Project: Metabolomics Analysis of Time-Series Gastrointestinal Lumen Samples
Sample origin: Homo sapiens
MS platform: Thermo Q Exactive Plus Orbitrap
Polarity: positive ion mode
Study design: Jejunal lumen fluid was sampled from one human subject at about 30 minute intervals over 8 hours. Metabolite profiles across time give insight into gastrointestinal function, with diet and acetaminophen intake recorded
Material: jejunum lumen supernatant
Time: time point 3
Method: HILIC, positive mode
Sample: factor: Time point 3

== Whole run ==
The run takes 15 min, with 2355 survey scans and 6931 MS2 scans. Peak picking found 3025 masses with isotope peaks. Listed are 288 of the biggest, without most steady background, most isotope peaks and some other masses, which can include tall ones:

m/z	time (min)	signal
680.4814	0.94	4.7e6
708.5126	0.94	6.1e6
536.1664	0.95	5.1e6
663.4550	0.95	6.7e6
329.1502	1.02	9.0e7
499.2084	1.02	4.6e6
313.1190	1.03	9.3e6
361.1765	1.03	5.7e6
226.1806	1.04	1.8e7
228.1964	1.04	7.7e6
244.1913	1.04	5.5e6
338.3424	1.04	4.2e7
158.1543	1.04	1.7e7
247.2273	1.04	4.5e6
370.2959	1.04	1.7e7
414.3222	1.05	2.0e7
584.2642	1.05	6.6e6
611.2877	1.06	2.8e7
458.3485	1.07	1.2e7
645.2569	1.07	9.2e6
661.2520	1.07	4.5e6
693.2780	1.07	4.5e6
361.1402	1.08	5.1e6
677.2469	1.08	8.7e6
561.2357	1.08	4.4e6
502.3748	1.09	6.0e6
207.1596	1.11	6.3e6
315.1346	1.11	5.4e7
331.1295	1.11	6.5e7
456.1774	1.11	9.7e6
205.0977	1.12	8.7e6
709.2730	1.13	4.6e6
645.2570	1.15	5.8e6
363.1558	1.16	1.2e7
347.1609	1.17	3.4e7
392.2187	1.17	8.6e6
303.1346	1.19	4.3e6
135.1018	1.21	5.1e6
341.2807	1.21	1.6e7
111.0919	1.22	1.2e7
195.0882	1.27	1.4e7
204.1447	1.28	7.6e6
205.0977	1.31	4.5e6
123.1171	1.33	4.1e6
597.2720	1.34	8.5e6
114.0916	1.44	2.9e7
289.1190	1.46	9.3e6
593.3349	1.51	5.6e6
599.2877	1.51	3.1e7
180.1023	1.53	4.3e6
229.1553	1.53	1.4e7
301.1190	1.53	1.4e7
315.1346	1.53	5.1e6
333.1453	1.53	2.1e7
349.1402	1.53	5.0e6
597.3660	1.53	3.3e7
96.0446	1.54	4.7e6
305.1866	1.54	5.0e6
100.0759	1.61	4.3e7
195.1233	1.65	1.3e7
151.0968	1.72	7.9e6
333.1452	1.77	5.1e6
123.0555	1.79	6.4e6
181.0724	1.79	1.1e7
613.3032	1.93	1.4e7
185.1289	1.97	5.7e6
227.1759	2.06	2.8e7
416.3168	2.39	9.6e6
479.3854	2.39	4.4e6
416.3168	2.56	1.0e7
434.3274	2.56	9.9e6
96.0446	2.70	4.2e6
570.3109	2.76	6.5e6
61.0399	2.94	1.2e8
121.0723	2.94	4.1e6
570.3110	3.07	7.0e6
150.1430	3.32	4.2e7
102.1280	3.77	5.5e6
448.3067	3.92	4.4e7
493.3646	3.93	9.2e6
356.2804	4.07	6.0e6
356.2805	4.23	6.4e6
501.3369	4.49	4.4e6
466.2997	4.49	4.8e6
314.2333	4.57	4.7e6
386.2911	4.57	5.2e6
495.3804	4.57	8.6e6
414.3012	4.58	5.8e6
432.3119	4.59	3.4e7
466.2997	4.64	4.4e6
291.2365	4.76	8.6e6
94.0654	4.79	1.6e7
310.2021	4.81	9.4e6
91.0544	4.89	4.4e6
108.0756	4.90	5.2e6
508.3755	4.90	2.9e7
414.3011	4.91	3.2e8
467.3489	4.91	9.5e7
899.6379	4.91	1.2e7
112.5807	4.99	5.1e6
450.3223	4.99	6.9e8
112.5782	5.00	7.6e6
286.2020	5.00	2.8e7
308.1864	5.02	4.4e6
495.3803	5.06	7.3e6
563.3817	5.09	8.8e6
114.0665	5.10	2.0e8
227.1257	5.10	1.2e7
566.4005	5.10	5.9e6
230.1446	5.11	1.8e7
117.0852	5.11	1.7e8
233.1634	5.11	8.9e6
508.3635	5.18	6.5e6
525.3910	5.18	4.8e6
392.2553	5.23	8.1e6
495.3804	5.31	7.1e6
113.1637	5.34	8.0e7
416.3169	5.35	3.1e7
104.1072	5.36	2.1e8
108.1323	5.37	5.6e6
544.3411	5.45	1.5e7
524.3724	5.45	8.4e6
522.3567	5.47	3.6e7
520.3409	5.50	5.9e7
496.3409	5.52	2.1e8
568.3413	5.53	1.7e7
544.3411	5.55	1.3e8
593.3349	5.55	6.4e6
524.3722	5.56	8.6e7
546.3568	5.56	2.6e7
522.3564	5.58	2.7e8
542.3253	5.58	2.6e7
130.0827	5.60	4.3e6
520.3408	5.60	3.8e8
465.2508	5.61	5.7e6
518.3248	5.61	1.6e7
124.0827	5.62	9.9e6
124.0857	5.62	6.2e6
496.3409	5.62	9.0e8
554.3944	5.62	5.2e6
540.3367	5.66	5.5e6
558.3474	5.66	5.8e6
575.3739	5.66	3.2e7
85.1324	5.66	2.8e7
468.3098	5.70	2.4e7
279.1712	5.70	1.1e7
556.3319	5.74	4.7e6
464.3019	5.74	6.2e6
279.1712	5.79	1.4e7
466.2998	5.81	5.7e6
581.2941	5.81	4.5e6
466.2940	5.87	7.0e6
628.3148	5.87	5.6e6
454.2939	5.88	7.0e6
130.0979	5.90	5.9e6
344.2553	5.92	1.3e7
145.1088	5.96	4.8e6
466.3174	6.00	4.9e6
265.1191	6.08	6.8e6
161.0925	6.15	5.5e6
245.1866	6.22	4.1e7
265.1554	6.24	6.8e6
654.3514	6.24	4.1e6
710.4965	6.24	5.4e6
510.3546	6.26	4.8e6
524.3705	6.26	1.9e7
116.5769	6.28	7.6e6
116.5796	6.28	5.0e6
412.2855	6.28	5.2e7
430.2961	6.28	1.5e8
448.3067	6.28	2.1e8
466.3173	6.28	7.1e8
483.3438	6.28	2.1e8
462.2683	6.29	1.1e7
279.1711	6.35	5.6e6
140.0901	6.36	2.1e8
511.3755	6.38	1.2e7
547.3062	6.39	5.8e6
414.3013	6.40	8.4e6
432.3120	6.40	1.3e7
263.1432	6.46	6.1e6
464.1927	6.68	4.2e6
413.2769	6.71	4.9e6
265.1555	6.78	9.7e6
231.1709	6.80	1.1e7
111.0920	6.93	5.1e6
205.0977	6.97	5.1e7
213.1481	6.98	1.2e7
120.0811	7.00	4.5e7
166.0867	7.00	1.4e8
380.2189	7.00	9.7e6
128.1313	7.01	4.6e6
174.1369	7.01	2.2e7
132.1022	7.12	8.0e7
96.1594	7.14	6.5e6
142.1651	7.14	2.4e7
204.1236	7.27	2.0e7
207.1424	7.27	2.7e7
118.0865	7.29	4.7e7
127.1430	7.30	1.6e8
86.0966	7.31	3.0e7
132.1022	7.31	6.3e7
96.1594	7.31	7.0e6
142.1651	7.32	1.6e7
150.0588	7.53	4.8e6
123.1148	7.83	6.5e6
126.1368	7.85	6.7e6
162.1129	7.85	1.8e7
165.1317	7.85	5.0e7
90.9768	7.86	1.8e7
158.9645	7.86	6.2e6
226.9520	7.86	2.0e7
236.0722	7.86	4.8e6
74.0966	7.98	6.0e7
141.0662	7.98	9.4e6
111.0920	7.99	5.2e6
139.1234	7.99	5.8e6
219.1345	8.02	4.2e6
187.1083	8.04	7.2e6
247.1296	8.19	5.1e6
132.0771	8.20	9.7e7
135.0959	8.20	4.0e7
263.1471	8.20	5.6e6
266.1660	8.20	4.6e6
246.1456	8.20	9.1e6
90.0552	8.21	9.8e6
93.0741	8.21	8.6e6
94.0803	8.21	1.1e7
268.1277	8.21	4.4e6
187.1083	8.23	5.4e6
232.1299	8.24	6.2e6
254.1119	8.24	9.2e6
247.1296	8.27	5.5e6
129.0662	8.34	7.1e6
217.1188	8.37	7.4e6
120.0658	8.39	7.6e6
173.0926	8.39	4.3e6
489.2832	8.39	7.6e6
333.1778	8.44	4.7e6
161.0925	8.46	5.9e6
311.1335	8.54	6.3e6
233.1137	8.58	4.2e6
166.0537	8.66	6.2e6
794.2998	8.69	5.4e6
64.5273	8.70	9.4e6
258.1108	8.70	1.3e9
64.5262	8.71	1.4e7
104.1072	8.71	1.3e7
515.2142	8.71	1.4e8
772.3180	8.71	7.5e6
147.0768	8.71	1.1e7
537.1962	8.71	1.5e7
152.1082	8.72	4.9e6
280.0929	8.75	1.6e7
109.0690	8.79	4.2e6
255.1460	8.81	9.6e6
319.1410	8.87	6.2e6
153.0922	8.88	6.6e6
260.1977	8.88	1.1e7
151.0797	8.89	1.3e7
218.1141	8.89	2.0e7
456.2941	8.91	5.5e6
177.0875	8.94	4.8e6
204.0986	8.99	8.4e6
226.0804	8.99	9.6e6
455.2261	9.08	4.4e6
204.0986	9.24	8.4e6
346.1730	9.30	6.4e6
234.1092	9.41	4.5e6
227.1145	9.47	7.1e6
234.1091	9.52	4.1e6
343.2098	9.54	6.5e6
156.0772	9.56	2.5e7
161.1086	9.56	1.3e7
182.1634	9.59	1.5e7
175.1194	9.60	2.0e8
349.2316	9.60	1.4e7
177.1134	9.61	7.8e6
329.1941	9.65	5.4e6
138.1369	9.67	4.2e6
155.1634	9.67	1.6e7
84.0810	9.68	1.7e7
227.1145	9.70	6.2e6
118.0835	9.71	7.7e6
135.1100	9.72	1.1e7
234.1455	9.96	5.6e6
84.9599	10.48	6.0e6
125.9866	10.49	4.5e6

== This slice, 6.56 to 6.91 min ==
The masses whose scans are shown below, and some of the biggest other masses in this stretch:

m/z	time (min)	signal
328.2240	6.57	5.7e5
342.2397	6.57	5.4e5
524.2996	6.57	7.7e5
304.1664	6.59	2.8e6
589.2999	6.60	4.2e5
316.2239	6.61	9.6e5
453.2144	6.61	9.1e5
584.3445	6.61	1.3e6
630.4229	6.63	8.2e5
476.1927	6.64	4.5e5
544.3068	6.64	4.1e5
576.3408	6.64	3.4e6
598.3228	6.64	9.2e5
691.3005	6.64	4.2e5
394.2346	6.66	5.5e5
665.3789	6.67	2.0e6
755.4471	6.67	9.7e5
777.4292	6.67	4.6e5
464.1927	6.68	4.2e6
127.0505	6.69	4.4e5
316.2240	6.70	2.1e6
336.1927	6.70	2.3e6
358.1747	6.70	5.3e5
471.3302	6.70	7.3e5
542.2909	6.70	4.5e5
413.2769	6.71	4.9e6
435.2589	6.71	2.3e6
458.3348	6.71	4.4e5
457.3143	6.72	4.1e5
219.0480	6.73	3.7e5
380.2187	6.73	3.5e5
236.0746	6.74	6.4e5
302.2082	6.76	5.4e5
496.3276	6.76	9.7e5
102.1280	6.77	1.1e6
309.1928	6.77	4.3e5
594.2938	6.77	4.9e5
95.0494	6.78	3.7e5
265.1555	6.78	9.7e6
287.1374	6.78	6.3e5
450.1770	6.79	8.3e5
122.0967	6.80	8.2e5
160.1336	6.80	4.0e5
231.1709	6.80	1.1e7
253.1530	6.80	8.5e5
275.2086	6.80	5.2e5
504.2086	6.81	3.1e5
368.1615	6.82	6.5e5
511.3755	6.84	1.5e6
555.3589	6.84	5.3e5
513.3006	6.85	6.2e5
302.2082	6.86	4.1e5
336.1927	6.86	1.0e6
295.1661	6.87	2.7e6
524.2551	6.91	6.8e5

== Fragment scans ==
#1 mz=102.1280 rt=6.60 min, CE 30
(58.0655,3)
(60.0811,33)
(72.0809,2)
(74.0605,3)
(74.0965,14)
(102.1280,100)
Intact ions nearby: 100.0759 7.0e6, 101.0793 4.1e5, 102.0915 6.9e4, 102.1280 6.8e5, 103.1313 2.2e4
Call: Composition C6H16N+; not identified further. (p = 1.00). Likely class: Organonitrogen compounds.
Peaks:
58.0655: C3H8N+ loss of C3H8
60.0811: C3H10N+ loss of C3H6
72.0809: C4H10N+ loss of C2H6
74.0965: C4H12N+ loss of C2H4
102.1280: C6H16N+ precursor

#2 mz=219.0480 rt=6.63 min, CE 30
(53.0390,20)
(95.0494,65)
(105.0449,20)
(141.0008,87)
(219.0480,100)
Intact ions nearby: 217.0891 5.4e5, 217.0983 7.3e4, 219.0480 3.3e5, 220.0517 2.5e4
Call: Composition C12H11O2S+; not identified further. (p = 1.00). Likely class: Benzene and substituted derivatives.
Peaks:
53.0390: C4H5+ loss of C8H6O2S
95.0494: C6H7O+ loss of C6H4OS
141.0008: C6H5O2S+ loss of C6H6
219.0480: C12H11O2S+ precursor

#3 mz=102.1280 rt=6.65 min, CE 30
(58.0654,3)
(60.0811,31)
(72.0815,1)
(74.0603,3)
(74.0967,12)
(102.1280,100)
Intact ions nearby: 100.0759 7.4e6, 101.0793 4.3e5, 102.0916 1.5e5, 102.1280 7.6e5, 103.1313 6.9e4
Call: Composition C6H16N+; not identified further. (p = 1.00). Likely class: Organonitrogen compounds.
Peaks:
58.0654: C3H8N+ loss of C3H8
60.0811: C3H10N+ loss of C3H6
72.0815: C4H10N+ loss of C2H6
74.0967: C4H12N+ loss of C2H4
102.1280: C6H16N+ precursor

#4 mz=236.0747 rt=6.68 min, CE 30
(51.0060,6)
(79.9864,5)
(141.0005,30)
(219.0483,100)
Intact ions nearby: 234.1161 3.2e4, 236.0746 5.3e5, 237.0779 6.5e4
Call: Composition C12H14NO2S+; not identified further. (p = 0.92).
Peaks:
141.0005: C6H5O2S+ loss of C6H9N
219.0483: C12H11O2S+ loss of NH3

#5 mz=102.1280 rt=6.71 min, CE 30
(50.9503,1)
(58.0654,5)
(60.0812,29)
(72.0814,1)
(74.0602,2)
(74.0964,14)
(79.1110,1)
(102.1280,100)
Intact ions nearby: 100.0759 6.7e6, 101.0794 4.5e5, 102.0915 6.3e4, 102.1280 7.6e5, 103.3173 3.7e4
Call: Composition C6H16N+; not identified further. (p = 1.00). Likely class: Organonitrogen compounds.
Peaks:
58.0654: C3H8N+ loss of C3H8
60.0812: C3H10N+ loss of C3H6
72.0814: C4H10N+ loss of C2H6
74.0964: C4H12N+ loss of C2H4
102.1280: C6H16N+ precursor

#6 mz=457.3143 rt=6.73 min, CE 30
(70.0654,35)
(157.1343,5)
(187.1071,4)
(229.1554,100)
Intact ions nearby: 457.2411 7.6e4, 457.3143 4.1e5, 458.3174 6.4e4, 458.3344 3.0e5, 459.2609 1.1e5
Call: Low-mass fragments fit 70.0654 C4H8N+. No confident formula. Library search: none.

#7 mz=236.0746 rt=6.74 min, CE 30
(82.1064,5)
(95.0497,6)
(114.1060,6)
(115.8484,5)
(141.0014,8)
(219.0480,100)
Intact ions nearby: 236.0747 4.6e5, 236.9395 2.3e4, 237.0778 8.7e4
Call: [M+NH4]+ of C12H10O2S: Diphenylsulfone, O=S(=O)(c1ccccc1)c1ccccc1. (p = 0.94). Likely class: Benzene and substituted derivatives.
Chance of each structure for C12H10O2S [M+NH4]+:
Diphenylsulfone, O=S(=O)(c1ccccc1)c1ccccc1 0.94
something else 0.06
Peaks:
95.0497: C6H7O+ loss of C6H7NOS
141.0014: C6H5O2S+ loss of C6H9N
219.0480: C12H11O2S+ loss of NH3

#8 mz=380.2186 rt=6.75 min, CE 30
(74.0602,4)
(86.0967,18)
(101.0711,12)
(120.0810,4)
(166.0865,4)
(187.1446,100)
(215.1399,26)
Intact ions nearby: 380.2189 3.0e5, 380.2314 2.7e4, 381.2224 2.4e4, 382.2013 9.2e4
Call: Ion C19H30N3O5+, likely [M+H]+ of C19H29N3O5; structure open. (p = 0.99).
Chance of each structure for C19H29N3O5 [M+H]+:
Thr-Ile-Phe, CCC(C)C(NC(=O)C(N)C(C)O)C(=O)NC(Cc1ccccc1)C(=O)O 0.44
Thr-Leu-Phe, CC(C)CC(NC(=O)C(N)C(C)O)C(=O)NC(Cc1ccccc1)C(=O)O 0.07
something else 0.49
Peaks:
74.0602: C3H8NO+
86.0967: C5H12N+
101.0711: C4H9N2O+
120.0810: C8H10N+
166.0865: C9H12NO2+
187.1446: C9H19N2O2+ loss of C10H11NO3
215.1399: C10H19N2O3+ loss of C9H11NO2

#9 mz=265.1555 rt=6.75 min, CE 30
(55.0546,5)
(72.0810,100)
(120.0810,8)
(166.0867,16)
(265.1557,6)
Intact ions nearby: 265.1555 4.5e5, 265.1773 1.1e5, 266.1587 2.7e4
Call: Composition C14H21N2O3+; not identified further. (p = 1.00).
Peaks:
55.0546: C4H7+
72.0810: C4H10N+ loss of C10H11NO3
120.0810: C8H10N+ loss of C6H11NO3
166.0867: C9H12NO2+ loss of C5H9NO
265.1557: C14H21N2O3+ precursor

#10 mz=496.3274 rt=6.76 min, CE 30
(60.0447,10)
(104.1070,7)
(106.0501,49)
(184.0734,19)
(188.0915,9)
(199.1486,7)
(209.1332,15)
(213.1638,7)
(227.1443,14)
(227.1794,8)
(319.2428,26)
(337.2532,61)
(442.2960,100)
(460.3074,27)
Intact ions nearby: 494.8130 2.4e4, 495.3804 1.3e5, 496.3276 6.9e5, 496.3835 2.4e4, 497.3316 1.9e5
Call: Putatively Ser-CA (C27H45NO7, [M+H]+): CC(CCC(=O)NC(CO)C(=O)O)C1CCC2C3C(O)CC4CC(O)CCC4(C)C3CC(O)C12C. (Lipids and lipid-like molecules > Steroids and steroid derivatives).
Peaks:
106.0501: C3H8NO3+
188.0915: C8H14NO4+
199.1486: C15H19+
209.1332: C16H17+
213.1638: C16H21+
227.1443: C16H19O+
227.1794: C17H23+
319.2428: C24H31+
337.2532: C24H33O+
442.2960: C27H40NO4+ loss of 3 H2O
460.3074: C27H42NO5+ loss of 2 H2O

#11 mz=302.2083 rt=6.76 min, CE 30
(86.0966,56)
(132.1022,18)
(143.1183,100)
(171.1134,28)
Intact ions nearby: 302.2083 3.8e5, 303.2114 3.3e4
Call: Ion C14H28N3O4+, likely [M+H]+ of C14H27N3O4; structure open. (p = 0.98).
Chance of each structure for C14H27N3O4 [M+H]+:
Gly-Ile-Ile, CCC(C)C(NC(=O)C(NC(=O)CN)C(C)CC)C(=O)O 0.17
Gly-Leu-Ile, CCC(C)C(NC(=O)C(CC(C)C)NC(=O)CN)C(=O)O 0.05
Gly-Ile-Leu, CCC(C)C(NC(=O)CN)C(=O)NC(CC(C)C)C(=O)O 0.04
something else 0.74
Peaks:
86.0966: C5H12N+
132.1022: C6H14NO2+ loss of C8H14N2O2
143.1183: C7H15N2O+ loss of C7H13NO3
171.1134: C8H15N2O2+ loss of C6H13NO2

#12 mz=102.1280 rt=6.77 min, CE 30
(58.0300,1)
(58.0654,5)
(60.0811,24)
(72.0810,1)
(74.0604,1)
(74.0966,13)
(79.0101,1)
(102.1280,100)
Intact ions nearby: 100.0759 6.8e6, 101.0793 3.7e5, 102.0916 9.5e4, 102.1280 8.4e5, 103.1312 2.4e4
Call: Composition C6H16N+; not identified further. (p = 1.00). Likely class: Organonitrogen compounds.
Peaks:
58.0654: C3H8N+ loss of C3H8
60.0811: C3H10N+ loss of C3H6
72.0810: C4H10N+ loss of C2H6
74.0966: C4H12N+ loss of C2H4
102.1280: C6H16N+ precursor

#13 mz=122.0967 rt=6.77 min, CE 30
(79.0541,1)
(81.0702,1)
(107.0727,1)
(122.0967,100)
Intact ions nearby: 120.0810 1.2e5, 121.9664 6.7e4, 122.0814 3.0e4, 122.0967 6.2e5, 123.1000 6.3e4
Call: Composition C8H12N+; not identified further. (p = 1.00).
Peaks:
79.0541: C6H7+ loss of C2H5N
81.0702: C6H9+ loss of C2H3N
107.0727: C7H9N+•
122.0967: C8H12N+ precursor

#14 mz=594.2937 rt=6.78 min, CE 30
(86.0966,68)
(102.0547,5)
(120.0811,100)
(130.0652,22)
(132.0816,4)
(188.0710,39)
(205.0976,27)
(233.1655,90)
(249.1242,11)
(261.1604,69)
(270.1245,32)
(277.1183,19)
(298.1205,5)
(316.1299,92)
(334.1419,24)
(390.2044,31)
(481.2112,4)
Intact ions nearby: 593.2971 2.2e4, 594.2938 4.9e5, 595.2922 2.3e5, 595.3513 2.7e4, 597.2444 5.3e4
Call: Ion C31H40N5O7+, likely [M+H]+ of C31H39N5O7; structure open. (p = 0.99). Likely class: Polypeptides.
Chance of each structure for C31H39N5O7 [M+H]+:
CC(C)CC(N)C(=O)NC(Cc1ccccc1)C(=O)NC(CCC(=O)O)C(=O)NC(Cc1c[nH]c2ccccc12)C(=O)O (in silico) 0.09
CCC(C)C(N)C(=O)NC(Cc1ccccc1)C(=O)NC(CCC(=O)O)C(=O)NC(Cc1c[nH]c2ccccc12)C(=O)O (in silico) 0.06
something else 0.85
Peaks:
86.0966: C5H12N+
102.0547: C4H8NO2+
120.0811: C8H10N+
130.0652: C9H8N+
132.0816: C9H10N+
188.0710: C11H10NO2+
205.0976: C11H13N2O2+
233.1655: C14H21N2O+
249.1242: C13H17N2O3+
261.1604: C15H21N2O2+
270.1245: C15H16N3O2+
277.1183: C14H17N2O4+
316.1299: C16H18N3O4+
334.1419: C18H22O6+•

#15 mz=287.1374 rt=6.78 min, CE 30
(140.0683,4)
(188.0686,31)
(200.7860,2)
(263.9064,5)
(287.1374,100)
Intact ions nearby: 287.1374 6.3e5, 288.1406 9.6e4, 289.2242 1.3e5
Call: Best ion formula, uncertain: C14H20N2NaO3+. (p = 0.59).
Chance of each structure for C14H20N2O3 [M+Na]+:
Phenylalanylvaline, CC(C)C(NC(=O)C(N)Cc1ccccc1)C(=O)O 0.23
something else 0.77
Peaks:
140.0683: C5H11NNaO2+ loss of C9H9NO
188.0686: C9H11NNaO2+ loss of C5H9NO
287.1374: C14H20N2NaO3+ precursor

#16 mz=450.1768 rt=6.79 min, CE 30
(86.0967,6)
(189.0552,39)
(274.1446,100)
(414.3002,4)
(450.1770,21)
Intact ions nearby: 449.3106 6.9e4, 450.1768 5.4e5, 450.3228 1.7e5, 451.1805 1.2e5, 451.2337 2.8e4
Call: Composition C22H28NO9+; not identified further. (p = 0.98). Likely class: Organooxygen compounds.
Peaks:
86.0967: C5H12N+
189.0552: C11H9O3+
274.1446: C16H20NO3+ loss of C6H8O6
450.1770: C22H28NO9+ precursor

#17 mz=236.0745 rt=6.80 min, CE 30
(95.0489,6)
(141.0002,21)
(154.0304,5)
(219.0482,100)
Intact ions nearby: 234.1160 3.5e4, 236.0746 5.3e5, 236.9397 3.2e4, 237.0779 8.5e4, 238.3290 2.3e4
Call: [M+NH4]+ of C12H10O2S: Diphenylsulfone, O=S(=O)(c1ccccc1)c1ccccc1. (p = 0.95). Likely class: Benzene and substituted derivatives.
Chance of each structure for C12H10O2S [M+NH4]+:
Diphenylsulfone, O=S(=O)(c1ccccc1)c1ccccc1 0.95
something else 0.05
Peaks:
95.0489: C6H7O+ loss of C6H7NOS
141.0002: C6H5O2S+ loss of C6H9N
219.0482: C12H11O2S+ loss of NH3

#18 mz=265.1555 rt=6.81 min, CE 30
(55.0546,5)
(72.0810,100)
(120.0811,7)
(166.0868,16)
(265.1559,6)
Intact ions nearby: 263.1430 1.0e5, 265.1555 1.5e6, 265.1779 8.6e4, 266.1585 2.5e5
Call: Composition C14H21N2O3+; not identified further. (p = 1.00). Likely class: Carboxylic acids and derivatives.
Peaks:
55.0546: C4H7+
72.0810: C4H10N+ loss of C10H11NO3
120.0811: C8H10N+ loss of C6H11NO3
166.0868: C9H12NO2+ loss of C5H9NO
265.1559: C14H21N2O3+ precursor

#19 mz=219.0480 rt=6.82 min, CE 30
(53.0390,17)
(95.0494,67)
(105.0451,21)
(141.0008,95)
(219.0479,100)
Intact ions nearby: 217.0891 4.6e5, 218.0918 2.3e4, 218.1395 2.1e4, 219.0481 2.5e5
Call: Composition C12H11O2S+; not identified further. (p = 1.00). Likely class: Benzene and substituted derivatives.
Peaks:
53.0390: C4H5+ loss of C8H6O2S
95.0494: C6H7O+ loss of C6H4OS
141.0008: C6H5O2S+ loss of C6H6
219.0479: C12H11O2S+ precursor

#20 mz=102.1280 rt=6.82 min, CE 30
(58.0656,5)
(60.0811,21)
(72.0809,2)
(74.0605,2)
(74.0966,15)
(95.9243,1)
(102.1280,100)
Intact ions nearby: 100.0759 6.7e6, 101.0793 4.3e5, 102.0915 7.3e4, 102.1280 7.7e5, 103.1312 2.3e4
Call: Composition C6H16N+; not identified further. (p = 1.00). Likely class: Organonitrogen compounds.
Peaks:
58.0656: C3H8N+ loss of C3H8
60.0811: C3H10N+ loss of C3H6
72.0809: C4H10N+ loss of C2H6
74.0966: C4H12N+ loss of C2H4
102.1280: C6H16N+ precursor

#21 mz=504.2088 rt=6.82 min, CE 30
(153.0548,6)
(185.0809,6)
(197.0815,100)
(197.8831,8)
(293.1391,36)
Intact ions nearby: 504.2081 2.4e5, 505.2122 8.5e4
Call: Ion C22H34NO12+, likely [M+NH4]+ of C22H30O12; structure open. (p = 0.97).
Peaks:
153.0548: C8H9O3+
185.0809: C9H13O4+
197.0815: C10H13O4+
293.1391: C16H21O5+

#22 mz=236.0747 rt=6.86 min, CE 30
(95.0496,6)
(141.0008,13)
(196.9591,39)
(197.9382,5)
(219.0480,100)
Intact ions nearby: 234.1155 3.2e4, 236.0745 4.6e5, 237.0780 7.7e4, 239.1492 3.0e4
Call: Composition C12H14NO2S+; not identified further. (p = 0.92).
Peaks:
95.0496: C6H7O+ loss of C6H7NOS
141.0008: C6H5O2S+ loss of C6H9N
219.0480: C12H11O2S+ loss of NH3

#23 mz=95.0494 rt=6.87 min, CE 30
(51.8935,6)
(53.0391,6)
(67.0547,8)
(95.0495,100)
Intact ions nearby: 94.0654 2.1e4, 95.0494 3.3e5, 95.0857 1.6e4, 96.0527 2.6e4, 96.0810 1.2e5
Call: Composition C6H7O+; not identified further. (p = 0.95).
Chance of each structure:
2-ethynylbut-3-enal, C#CC(C=C)C=O as [M+H]+ 0.07
5-Methylfurfuryl alcohol, Cc1ccc(CO)o1 as [M+H-H2O]+ 0.05
something else 0.88
Peaks:
53.0391: C4H5+ loss of C2H2O
67.0547: C5H7+ loss of CO
95.0495: C6H7O+ precursor

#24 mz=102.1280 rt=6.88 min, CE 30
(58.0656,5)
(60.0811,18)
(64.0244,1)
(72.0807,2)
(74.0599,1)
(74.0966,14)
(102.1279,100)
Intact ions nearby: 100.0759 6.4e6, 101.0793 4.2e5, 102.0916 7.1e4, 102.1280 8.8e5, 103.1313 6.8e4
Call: Composition C6H16N+; not identified further. (p = 1.00). Likely class: Organonitrogen compounds.
Peaks:
58.0656: C3H8N+ loss of C3H8
60.0811: C3H10N+ loss of C3H6
72.0807: C4H10N+ loss of C2H6
74.0966: C4H12N+ loss of C2H4
102.1279: C6H16N+ precursor

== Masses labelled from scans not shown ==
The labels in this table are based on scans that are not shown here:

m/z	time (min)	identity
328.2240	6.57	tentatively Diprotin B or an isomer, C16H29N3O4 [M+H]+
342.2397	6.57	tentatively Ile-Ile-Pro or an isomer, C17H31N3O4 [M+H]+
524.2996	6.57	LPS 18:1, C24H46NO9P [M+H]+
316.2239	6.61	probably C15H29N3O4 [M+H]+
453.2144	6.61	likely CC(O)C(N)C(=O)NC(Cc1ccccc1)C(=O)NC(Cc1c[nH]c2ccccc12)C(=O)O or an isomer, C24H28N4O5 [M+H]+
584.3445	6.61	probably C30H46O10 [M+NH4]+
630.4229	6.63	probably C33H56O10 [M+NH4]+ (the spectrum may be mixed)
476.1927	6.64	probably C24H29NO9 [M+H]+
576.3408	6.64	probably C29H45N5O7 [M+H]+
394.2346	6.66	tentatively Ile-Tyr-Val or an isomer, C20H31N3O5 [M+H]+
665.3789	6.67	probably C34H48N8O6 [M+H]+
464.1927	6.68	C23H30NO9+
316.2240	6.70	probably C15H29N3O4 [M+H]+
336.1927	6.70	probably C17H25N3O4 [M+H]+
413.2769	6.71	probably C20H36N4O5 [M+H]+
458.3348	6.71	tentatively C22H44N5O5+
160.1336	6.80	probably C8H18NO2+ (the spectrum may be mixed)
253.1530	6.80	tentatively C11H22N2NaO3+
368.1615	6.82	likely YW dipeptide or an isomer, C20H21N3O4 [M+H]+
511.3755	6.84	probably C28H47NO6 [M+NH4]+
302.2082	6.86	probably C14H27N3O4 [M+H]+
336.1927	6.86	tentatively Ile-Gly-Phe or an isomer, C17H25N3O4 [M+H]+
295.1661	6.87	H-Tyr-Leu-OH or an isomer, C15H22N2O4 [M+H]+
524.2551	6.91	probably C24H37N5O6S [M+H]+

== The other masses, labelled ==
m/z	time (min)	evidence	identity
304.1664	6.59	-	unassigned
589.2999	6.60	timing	probably [M+Na]+ of the molecule that gives 584.3445 (C30H46O10)
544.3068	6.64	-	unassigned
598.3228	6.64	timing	probably [M+Na]+ of the molecule that gives 576.3408 (C29H45N5O7)
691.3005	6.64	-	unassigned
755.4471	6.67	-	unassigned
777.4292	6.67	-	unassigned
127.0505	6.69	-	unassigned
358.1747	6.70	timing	probably [M+Na]+ of the molecule that gives 336.1927 (C17H25N3O4)
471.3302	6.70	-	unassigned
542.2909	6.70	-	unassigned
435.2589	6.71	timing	probably [M+Na]+ of the molecule that gives 413.2769 (C20H36N4O5)
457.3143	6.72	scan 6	unassigned
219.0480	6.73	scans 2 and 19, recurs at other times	C12H11O2S+ (perhaps background, or a peak's tail)
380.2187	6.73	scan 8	probably C19H29N3O5 [M+H]+
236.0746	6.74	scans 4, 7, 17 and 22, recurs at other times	Diphenylsulfone, C12H10O2S [M+NH4]+, usually a lab contaminant (perhaps background, or a peak's tail)
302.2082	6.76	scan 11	probably C14H27N3O4 [M+H]+
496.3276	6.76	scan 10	putatively Ser-CA, C27H45NO7 [M+H]+
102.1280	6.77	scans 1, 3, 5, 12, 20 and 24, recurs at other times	C6H16N+ (perhaps background, or a peak's tail)
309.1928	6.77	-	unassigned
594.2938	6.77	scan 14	probably C31H39N5O7 [M+H]+
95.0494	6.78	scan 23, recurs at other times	C6H7O+ (perhaps background, or a peak's tail)
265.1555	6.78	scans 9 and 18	C14H21N2O3+
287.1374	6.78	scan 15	tentatively C14H20N2NaO3+
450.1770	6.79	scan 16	C22H28NO9+
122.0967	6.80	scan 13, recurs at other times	C8H12N+ (perhaps background, or a peak's tail)
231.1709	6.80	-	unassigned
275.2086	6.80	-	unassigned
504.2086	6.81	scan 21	probably C22H30O12 [M+NH4]+
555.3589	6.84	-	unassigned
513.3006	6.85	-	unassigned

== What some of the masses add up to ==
- At 6.61 min, 2 masses probably come from one molecule, C30H46O10: 584.3445 [M+NH4]+ and 589.2999 [M+Na]+.
- At 6.64 min, 2 masses probably come from one molecule, C29H45N5O7: 576.3408 [M+H]+ and 598.3228 [M+Na]+.
- At 6.70 min, 2 masses probably come from one molecule, C17H25N3O4: 336.1927 [M+H]+ and 358.1747 [M+Na]+.
- At 6.71 min, 2 masses probably come from one molecule, C20H36N4O5: 413.2769 [M+H]+ and 435.2589 [M+Na]+.